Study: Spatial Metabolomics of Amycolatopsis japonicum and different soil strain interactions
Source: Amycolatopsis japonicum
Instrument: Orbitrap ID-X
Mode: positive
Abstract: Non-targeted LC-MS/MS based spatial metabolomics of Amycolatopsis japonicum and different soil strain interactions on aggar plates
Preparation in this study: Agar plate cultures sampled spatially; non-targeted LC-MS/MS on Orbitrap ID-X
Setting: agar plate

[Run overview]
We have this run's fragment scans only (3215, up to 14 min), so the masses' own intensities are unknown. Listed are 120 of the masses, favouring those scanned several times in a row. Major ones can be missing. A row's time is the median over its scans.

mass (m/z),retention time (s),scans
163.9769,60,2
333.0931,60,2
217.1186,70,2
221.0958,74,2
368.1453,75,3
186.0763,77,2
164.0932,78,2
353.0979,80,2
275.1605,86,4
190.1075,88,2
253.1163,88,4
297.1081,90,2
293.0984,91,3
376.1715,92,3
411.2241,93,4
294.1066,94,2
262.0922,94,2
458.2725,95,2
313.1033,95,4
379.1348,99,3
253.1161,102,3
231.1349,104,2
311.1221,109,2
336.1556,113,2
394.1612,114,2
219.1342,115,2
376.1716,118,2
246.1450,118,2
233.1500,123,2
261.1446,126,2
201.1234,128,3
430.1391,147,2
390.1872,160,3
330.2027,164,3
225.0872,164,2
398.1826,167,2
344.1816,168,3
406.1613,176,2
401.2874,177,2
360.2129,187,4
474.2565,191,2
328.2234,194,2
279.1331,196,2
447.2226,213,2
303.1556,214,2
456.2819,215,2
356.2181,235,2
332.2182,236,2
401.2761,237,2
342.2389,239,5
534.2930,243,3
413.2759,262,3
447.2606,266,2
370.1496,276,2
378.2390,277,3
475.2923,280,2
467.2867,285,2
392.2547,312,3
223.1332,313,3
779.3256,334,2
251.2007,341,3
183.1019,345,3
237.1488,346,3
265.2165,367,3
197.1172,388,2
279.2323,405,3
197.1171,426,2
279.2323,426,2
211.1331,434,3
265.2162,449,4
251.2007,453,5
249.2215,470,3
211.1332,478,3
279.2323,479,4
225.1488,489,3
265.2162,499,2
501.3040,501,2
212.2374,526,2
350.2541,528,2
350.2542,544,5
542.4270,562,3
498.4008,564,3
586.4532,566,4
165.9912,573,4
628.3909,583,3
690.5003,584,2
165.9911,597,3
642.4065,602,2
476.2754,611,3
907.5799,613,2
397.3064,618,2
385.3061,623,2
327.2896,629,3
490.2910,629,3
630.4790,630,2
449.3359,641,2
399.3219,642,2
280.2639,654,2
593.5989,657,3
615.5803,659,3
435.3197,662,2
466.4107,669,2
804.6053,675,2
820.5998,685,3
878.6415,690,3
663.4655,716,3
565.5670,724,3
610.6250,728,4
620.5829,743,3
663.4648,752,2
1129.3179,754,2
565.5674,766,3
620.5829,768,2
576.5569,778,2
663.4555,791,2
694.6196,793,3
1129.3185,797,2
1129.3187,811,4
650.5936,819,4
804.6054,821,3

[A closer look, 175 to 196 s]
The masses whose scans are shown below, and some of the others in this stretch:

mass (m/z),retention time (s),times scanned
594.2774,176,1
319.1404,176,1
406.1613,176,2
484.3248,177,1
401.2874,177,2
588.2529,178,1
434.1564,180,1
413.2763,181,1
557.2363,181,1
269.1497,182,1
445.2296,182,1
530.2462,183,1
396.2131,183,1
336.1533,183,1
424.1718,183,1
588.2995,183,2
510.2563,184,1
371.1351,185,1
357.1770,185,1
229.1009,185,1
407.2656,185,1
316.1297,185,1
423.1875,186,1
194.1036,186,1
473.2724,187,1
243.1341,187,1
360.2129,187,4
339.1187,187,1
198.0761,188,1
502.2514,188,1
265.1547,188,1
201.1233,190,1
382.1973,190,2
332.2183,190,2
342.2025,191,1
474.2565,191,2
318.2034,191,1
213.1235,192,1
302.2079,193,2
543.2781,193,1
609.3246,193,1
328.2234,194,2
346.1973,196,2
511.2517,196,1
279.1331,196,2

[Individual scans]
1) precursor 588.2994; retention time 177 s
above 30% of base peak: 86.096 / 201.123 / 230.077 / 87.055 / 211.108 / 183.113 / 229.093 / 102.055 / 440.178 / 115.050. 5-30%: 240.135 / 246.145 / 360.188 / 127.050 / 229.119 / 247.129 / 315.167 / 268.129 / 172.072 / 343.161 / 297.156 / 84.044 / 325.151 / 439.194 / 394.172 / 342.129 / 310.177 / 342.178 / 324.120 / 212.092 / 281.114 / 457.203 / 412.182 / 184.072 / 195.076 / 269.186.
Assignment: Likely formula C24H41N7O10 ([M+H]+, ion C24H42N7O10+).
Fragment ions: 84.044 C4H6NO+ | 86.096 C5H12N+ | 87.055 C3H7N2O+ | 102.055 C4H8NO2+ | 115.050 C4H7N2O2+ | 127.050 C5H7N2O2+ | 172.072 C6H10N3O3+ | 183.113 C9H15N2O2+ | 184.072 C7H10N3O3+ | 195.076 C9H11N2O3+ | 201.123 C9H17N2O3+ | 211.108 C10H15N2O3+ | 212.092 C10H14NO4+ | 229.093 C8H13N4O4+ | 240.135 C11H18N3O3+ | 246.145 C10H20N3O4+ | 269.186 C14H25N2O3+ | 297.156 C13H21N4O4+ | 315.167 C13H23N4O5+ | 324.120 C14H18N3O6+ | 325.151 C14H21N4O5+ | 342.129 C14H20N3O7+ | 342.178 C14H24N5O5+ | 360.188 C14H26N5O6+ | 412.182 C17H26N5O7+ | 439.194 C18H27N6O7+ | 440.178 C18H26N5O8+ | 457.203 C18H29N6O8+

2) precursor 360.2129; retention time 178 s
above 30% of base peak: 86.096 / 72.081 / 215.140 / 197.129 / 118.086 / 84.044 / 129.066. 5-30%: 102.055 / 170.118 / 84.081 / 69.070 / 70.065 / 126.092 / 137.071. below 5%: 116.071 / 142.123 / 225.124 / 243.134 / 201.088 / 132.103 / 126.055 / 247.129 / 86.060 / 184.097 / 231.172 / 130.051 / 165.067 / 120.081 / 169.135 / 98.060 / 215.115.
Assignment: Tentatively Glu-Ile-Val, CCC(C)C(NC(=O)C(N)CCC(=O)O)C(=O)NC(C(=O)O)C(C)C or a related isomer (C16H29N3O6, [M+H]+). Likely class: Polypeptides.
Fragment ions: 69.070 C5H9+ | 70.065 C4H8N+ | 72.081 C4H10N+ | 84.044 C4H6NO+ | 84.081 C5H10N+ | 86.096 C5H12N+ | 102.055 C4H8NO2+ | 116.071 C5H10NO2+ | 118.086 C5H12NO2+ | 126.092 C7H12NO+ | 129.066 C5H9N2O2+ | 137.071 C7H9N2O+ | 142.123 C8H16NO+ | 170.118 C9H16NO2+ | 197.129 C10H17N2O2+ | 215.140 C10H19N2O3+ | 225.124 C11H17N2O3+
Candidates for C16H29N3O6 [M+H]+, with the chance of each: 34% Glu-Ile-Val, CCC(C)C(NC(=O)C(N)CCC(=O)O)C(=O)NC(C(=O)O)C(C)C | 9% Glu-Leu-Val, CC(C)CC(NC(=O)C(N)CCC(=O)O)C(=O)NC(C(=O)O)C(C)C | 57% none of these

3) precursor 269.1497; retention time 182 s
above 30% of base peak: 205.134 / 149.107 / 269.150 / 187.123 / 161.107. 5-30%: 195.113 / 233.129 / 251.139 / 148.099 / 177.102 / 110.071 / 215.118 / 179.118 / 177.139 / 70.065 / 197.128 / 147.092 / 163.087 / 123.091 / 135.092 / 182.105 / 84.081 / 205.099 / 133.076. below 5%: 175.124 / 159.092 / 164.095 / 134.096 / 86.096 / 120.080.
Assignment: Likely formula C13H20N2O4 ([M+H]+, ion C13H21N2O4+).
Fragment ions: 70.065 C4H8N+ | 84.081 C5H10N+ | 123.091 C7H11N2+ | 133.076 C8H9N2+ | 135.092 C8H11N2+ | 147.092 C9H11N2+ | 148.099 C9H12N2+• | 149.107 C9H13N2+ | 159.092 C10H11N2+ | 161.107 C10H13N2+ | 163.087 C9H11N2O+ | 175.124 C11H15N2+ (loss of C2H6O4) | 177.102 C10H13N2O+ (loss of C3H8O3) | 177.139 C11H17N2+ (loss of C2H4O4) | 179.118 C10H15N2O+ (loss of C3H6O3) | 187.123 C12H15N2+ | 195.113 C10H15N2O2+ (loss of C3H6O2) | 197.128 C10H17N2O2+ (loss of C3H4O2) | 205.134 C12H17N2O+ (loss of CH2O2 + H2O) | 215.118 C13H15N2O+ (loss of 3 H2O) | 233.129 C13H17N2O2+ (loss of 2 H2O) | 251.139 C13H19N2O3+ (loss of H2O) | 269.150 C13H21N2O4+ precursor

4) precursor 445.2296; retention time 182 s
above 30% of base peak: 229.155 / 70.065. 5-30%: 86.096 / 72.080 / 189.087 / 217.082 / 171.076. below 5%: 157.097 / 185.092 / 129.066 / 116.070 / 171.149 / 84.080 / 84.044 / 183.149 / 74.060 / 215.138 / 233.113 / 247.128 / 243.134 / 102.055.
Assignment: Likely formula C19H32N4O8 ([M+H]+, ion C19H33N4O8+).
Fragment ions: 70.065 C4H8N+ | 72.080 C4H10N+ | 86.096 C5H12N+ | 129.066 C5H9N2O2+ | 157.097 C7H13N2O2+ | 171.076 C7H11N2O3+ | 185.092 C8H13N2O3+ | 189.087 C7H13N2O4+ | 217.082 C8H13N2O5+ | 229.155 C11H21N2O3+

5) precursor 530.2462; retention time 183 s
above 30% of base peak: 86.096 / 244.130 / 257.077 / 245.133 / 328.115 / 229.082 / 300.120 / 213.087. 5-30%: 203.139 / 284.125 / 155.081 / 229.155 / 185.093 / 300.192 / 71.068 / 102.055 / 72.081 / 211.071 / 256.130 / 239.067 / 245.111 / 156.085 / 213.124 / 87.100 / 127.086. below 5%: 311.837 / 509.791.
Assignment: Tentative composition C22H36N5O10+.
Fragment ions: 72.081 C4H10N+ | 86.096 C5H12N+ | 102.055 C4H8NO2+ | 127.086 C6H11N2O+ | 155.081 C7H11N2O2+ | 203.139 C9H19N2O3+ | 211.071 C9H11N2O4+ | 213.087 C9H13N2O4+ | 213.124 C10H17N2O3+ | 229.082 C9H13N2O5+ | 229.155 C11H21N2O3+ | 244.130 C10H18N3O4+ | 245.133 C19H17+ | 256.130 C11H18N3O4+ | 257.077 C10H13N2O6+ | 300.192 C14H26N3O4+ | 328.115 C13H18N3O7+

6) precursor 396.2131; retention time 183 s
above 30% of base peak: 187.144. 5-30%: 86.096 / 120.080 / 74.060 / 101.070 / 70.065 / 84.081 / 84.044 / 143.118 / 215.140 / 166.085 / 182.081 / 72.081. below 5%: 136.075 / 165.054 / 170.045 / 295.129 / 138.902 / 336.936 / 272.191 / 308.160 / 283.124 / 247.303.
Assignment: Likely formula C19H29N3O6 ([M+H]+, ion C19H30N3O6+).
Fragment ions: 70.065 C4H8N+ | 72.081 C4H10N+ | 74.060 C3H8NO+ | 84.044 C4H6NO+ | 84.081 C5H10N+ | 86.096 C5H12N+ | 101.070 C4H9N2O+ | 120.080 C8H10N+ | 136.075 C8H10NO+ | 143.118 C7H15N2O+ | 170.045 C7H8NO4+ | 182.081 C9H12NO3+ | 187.144 C9H19N2O2+ | 215.140 C10H19N2O3+
Candidates for C19H29N3O6 [M+H]+, with the chance of each: 27% Thr-Leu-Tyr, CC(C)CC(NC(=O)C(N)C(C)O)C(=O)NC(Cc1ccc(O)cc1)C(=O)O | 11% Thr-Ile-Tyr, CCC(C)C(NC(=O)C(N)C(C)O)C(=O)NC(Cc1ccc(O)cc1)C(=O)O | 62% none of these

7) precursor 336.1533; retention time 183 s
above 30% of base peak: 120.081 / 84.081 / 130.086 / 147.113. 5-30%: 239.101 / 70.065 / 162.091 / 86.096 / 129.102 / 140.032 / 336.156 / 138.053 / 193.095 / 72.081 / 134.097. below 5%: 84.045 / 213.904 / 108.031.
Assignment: Likely formula C14H23N3O5 ([M+Na]+, ion C14H23N3NaO5+). This scan alone may not settle the call.
Fragment ions: 70.065 C4H8N+ | 72.081 C4H10N+ | 84.045 C4H6NO+ | 84.081 C5H10N+ | 86.096 C5H12N+ | 120.081 C8H10N+ | 129.102 C6H13N2O+ | 130.086 C6H12NO2+ | 134.097 C9H12N+ | 138.053 C5H9NNaO2+ | 140.032 C4H7NNaO3+ | 147.113 C6H15N2O2+ | 162.091 C10H12NO+ | 193.095 C8H14N2NaO2+ | 336.156 C14H23N3NaO5+ precursor

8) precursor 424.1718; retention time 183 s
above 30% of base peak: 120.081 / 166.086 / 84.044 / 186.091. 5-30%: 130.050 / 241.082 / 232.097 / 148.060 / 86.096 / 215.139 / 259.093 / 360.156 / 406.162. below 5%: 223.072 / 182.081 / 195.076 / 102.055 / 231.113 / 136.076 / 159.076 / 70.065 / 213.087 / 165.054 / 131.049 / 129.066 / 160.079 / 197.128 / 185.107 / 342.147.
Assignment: Likely formula C19H25N3O8 ([M+H]+, ion C19H26N3O8+). Likely class: Carboxylic acids and derivatives.
Fragment ions: 84.044 C4H6NO+ | 86.096 C5H12N+ | 102.055 C4H8NO2+ | 120.081 C8H10N+ | 130.050 C5H8NO3+ | 136.076 C8H10NO+ | 148.060 C5H10NO4+ | 166.086 C9H12NO2+ | 182.081 C9H12NO3+ | 186.091 C12H12NO+ | 195.076 C9H11N2O3+ | 215.139 C10H19N2O3+ | 223.072 C10H11N2O4+ | 231.113 C13H15N2O2+ | 232.097 C13H14NO3+ | 241.082 C10H13N2O5+ | 259.093 C10H15N2O6+ | 360.156 C18H22N3O5+ (loss of CH2O2 + H2O) | 406.162 C19H24N3O7+ (loss of H2O)
Candidates for C19H25N3O8 [M+H]+, with the chance of each: 8% NC(CCC(=O)O)C(=O)NC(CCC(=O)NC(Cc1ccccc1)C(=O)O)C(=O)O | 3% NC(CCC(=O)NC(Cc1ccccc1)C(=O)O)C(=O)NC(CCC(=O)O)C(=O)O (in silico) | 89% none of these

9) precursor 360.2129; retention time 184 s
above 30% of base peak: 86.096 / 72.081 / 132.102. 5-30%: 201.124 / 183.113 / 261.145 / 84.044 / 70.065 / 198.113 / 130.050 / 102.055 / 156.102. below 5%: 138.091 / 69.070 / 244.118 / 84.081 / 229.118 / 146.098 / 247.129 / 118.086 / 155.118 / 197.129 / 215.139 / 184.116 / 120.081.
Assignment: Likely formula C16H29N3O6 ([M+H]+, ion C16H30N3O6+).
Fragment ions: 69.070 C5H9+ | 70.065 C4H8N+ | 72.081 C4H10N+ | 84.044 C4H6NO+ | 84.081 C5H10N+ | 86.096 C5H12N+ | 102.055 C4H8NO2+ | 130.050 C5H8NO3+ | 132.102 C6H14NO2+ | 138.091 C8H12NO+ | 156.102 C8H14NO2+ | 183.113 C9H15N2O2+ | 198.113 C10H16NO3+ | 201.124 C9H17N2O3+ | 244.118 C11H18NO5+ | 261.145 C11H21N2O5+ (loss of C5H9NO)

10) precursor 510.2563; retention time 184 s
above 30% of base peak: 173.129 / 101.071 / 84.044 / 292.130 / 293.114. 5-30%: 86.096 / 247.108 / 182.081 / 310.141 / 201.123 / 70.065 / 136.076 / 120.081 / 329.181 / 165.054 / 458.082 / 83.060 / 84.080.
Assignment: Likely formula C23H35N5O8 ([M+H]+, ion C23H36N5O8+). Likely class: Polypeptides.
Fragment ions: 70.065 C4H8N+ | 83.060 C4H7N2+ | 84.044 C4H6NO+ | 84.080 C5H10N+ | 86.096 C5H12N+ | 101.071 C4H9N2O+ | 120.081 C8H10N+ | 136.076 C8H10NO+ | 165.054 C9H9O3+ | 173.129 C8H17N2O2+ | 182.081 C9H12NO3+ | 201.123 C9H17N2O3+ | 247.108 C13H15N2O3+ | 293.114 C14H17N2O5+ | 329.181 C14H25N4O5+

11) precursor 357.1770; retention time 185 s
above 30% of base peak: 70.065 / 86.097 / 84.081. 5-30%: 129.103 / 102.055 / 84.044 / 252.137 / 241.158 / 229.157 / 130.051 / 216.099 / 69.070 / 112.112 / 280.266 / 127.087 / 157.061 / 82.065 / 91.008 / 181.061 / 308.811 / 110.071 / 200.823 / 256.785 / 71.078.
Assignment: Fragments with one fitting formula: 157.061 C6H9N2O3+, 127.087 C6H11N2O+, 112.112 C7H14N+, 110.071 C5H8N3+, 102.055 C4H8NO2+, 86.097 C5H12N+, 84.081 C5H10N+, 84.044 C4H6NO+, 82.065 C5H8N+, 70.065 C4H8N+, 69.070 C5H9+. Possible markers: 86.097 (leucine or isoleucine immonium), 84.081 (lysine or pipecolate immonium), 70.065 (proline immonium). Ranked ion formulas (unconfirmed): C15H25N4O6+, score 0.08. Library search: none.

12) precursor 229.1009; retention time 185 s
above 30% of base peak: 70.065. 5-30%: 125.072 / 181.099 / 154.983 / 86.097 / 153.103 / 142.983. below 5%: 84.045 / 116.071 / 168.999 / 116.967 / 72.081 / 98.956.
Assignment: Likely formula C10H16N2O2S ([M+H]+, ion C10H17N2O2S+).
Fragment ions: 70.065 C4H8N+ | 84.045 C4H6NO+ | 86.097 C5H12N+ | 125.072 C6H9N2O+
Candidates for C10H16N2O2S [M+H]+, with the chance of each: 31% cyclo(methionylpropyl), CSCCC1NC(=O)C2CCCN2C1=O | 69% none of these

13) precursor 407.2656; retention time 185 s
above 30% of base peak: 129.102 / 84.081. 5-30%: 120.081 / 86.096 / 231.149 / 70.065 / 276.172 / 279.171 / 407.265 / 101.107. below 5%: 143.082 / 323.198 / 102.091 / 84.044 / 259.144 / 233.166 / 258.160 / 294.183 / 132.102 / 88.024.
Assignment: Tentatively Lys-Phe-Leu, CC(C)CC(NC(=O)C(Cc1ccccc1)NC(=O)C(N)CCCCN)C(=O)O or a related isomer (C21H34N4O4, [M+H]+).
Fragment ions: 70.065 C4H8N+ | 84.081 C5H10N+ | 86.096 C5H12N+ | 101.107 C5H13N2+ | 120.081 C8H10N+ | 129.102 C6H13N2O+ | 231.149 C14H19N2O+ | 279.171 C15H23N2O3+ | 407.265 C21H35N4O4+ precursor
Candidates for C21H34N4O4 [M+H]+, with the chance of each: 8% Lys-Phe-Leu, CC(C)CC(NC(=O)C(Cc1ccccc1)NC(=O)C(N)CCCCN)C(=O)O | 5% Lys-Phe-Ile, CCC(C)C(NC(=O)C(Cc1ccccc1)NC(=O)C(N)CCCCN)C(=O)O | 87% none of these

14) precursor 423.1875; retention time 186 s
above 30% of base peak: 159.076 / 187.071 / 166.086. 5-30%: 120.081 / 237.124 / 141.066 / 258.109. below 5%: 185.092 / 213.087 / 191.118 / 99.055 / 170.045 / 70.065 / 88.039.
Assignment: Likely formula C19H26N4O7 ([M+H]+, ion C19H27N4O7+). Likely class: Polypeptides.
Fragment ions: 120.081 C8H10N+ | 141.066 C6H9N2O2+ | 159.076 C6H11N2O3+ | 166.086 C9H12NO2+ | 187.071 C7H11N2O4+ | 237.124 C12H17N2O3+ | 258.109 C10H16N3O5+
Candidates for C19H26N4O7 [M+H]+, with the chance of each: 12% CC(NC(=O)C(N)CC(=O)O)C(=O)NC(C)C(=O)NC(Cc1ccccc1)C(=O)O (in silico) | 88% none of these

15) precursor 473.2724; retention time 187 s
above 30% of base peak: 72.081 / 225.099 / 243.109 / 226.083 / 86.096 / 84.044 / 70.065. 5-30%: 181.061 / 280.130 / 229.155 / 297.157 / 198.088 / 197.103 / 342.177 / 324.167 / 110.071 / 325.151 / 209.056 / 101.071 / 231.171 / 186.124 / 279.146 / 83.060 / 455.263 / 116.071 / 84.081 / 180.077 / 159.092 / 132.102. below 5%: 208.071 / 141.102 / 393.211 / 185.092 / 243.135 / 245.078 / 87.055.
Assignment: Fragments with one fitting formula: 159.092 C10H11N2+, 132.102 C6H14NO2+, 116.071 C5H10NO2+, 110.071 C5H8N3+, 101.071 C4H9N2O+, 86.096 C5H12N+, 84.081 C5H10N+, 84.044 C4H6NO+, 83.060 C4H7N2+, 72.081 C4H10N+, 70.065 C4H8N+. Possible markers: 86.096 (leucine or isoleucine immonium), 84.044 (glutamate or glutamine fragment), 70.065 (proline immonium). Ranked ion formulas (unconfirmed): C20H37N6O7+, score 0.34. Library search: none.

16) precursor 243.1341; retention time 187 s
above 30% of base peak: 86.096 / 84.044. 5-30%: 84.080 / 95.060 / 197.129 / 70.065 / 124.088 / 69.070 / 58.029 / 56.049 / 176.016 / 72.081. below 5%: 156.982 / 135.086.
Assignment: Likely formula C11H18N2O4 ([M+H]+, ion C11H19N2O4+). Likely class: Carboxylic acids and derivatives.
Fragment ions: 56.049 C3H6N+ | 58.029 C2H4NO+ | 69.070 C5H9+ | 70.065 C4H8N+ | 72.081 C4H10N+ | 84.044 C4H6NO+ | 84.080 C5H10N+ | 86.096 C5H12N+ | 95.060 C5H7N2+ | 197.129 C10H17N2O2+ (loss of CH2O2)

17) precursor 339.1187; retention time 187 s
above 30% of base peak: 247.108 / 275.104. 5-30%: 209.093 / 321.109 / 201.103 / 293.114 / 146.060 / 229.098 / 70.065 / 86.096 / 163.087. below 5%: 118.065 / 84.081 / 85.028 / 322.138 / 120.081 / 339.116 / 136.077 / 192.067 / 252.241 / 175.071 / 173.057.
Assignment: Likely formula C15H18N2O7 ([M+H]+, ion C15H19N2O7+). Likely class: Carboxylic acids and derivatives.
Fragment ions: 70.065 C4H8N+ | 84.081 C5H10N+ | 86.096 C5H12N+ | 118.065 C8H8N+ | 146.060 C9H8NO+ | 163.087 C9H11N2O+ | 201.103 C12H13N2O+ | 209.093 C10H13N2O3+ | 229.098 C13H13N2O2+ | 247.108 C13H15N2O3+ (loss of C2H4O4) | 321.109 C15H17N2O6+ (loss of H2O) | 339.116 C15H19N2O7+ precursor

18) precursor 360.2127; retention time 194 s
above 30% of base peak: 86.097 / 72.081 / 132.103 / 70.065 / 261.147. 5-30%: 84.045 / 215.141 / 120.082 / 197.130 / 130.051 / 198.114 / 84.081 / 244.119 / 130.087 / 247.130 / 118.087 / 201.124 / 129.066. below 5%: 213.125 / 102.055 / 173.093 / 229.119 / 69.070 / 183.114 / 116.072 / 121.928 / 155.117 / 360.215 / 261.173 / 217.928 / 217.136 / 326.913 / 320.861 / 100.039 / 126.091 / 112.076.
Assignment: Likely formula C16H29N3O6 ([M+H]+, ion C16H30N3O6+). Likely class: Carboxylic acids and derivatives.
Fragment ions: 70.065 C4H8N+ | 72.081 C4H10N+ | 84.045 C4H6NO+ | 84.081 C5H10N+ | 86.097 C5H12N+ | 102.055 C4H8NO2+ | 118.087 C5H12NO2+ | 120.082 C8H10N+ | 129.066 C5H9N2O2+ | 130.051 C5H8NO3+ | 130.087 C6H12NO2+ | 132.103 C6H14NO2+ | 215.141 C13H17N3+• | 229.119 C10H17N2O4+ | 261.147 C14H19N3O2+• | 360.215 C16H30N3O6+ precursor

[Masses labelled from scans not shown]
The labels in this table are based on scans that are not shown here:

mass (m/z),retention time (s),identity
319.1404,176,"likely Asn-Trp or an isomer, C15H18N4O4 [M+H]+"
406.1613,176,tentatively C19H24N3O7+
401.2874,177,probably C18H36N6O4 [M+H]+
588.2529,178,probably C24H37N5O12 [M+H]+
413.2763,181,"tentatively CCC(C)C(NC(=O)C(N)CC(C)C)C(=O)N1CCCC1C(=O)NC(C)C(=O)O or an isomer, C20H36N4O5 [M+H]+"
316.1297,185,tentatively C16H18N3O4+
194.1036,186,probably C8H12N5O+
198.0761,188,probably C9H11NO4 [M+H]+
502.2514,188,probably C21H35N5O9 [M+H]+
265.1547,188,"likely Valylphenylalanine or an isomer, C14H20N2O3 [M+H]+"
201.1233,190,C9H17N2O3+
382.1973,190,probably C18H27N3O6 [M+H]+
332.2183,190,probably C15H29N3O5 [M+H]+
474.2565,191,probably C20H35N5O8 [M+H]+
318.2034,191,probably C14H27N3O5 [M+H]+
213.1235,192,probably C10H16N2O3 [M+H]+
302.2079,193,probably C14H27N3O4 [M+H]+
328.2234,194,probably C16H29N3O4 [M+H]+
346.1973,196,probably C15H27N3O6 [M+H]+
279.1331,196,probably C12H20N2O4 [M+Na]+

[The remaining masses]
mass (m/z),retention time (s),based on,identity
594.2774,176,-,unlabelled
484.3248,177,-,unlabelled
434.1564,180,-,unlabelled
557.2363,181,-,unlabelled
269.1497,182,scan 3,probably C13H20N2O4 [M+H]+
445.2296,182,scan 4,probably C19H32N4O8 [M+H]+
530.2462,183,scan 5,tentatively C22H36N5O10+
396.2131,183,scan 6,probably C19H29N3O6 [M+H]+
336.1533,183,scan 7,probably C14H23N3O5 [M+Na]+
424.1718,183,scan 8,probably C19H25N3O8 [M+H]+
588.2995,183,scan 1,probably C24H41N7O10 [M+H]+
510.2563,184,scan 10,probably C23H35N5O8 [M+H]+
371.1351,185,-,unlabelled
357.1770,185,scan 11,unlabelled
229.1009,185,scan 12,probably C10H16N2O2S [M+H]+
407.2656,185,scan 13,"tentatively Lys-Phe-Leu or an isomer, C21H34N4O4 [M+H]+"
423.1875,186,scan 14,probably C19H26N4O7 [M+H]+
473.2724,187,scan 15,unlabelled
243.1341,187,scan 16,probably C11H18N2O4 [M+H]+
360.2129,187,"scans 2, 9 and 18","tentatively Glu-Ile-Val or an isomer, C16H29N3O6 [M+H]+"
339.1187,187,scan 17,probably C15H18N2O7 [M+H]+
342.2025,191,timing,probably [M+H-H2O]+ of the molecule that gives 360.2129 (tentatively Glu-Ile-Val or an isomer)
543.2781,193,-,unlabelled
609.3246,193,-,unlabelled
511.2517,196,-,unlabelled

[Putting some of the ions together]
- At 187 s, 2 masses probably come from one molecule, tentatively Glu-Ile-Val or an isomer (C16H29N3O6): 360.2129 [M+H]+ and 342.2025 [M+H-H2O]+.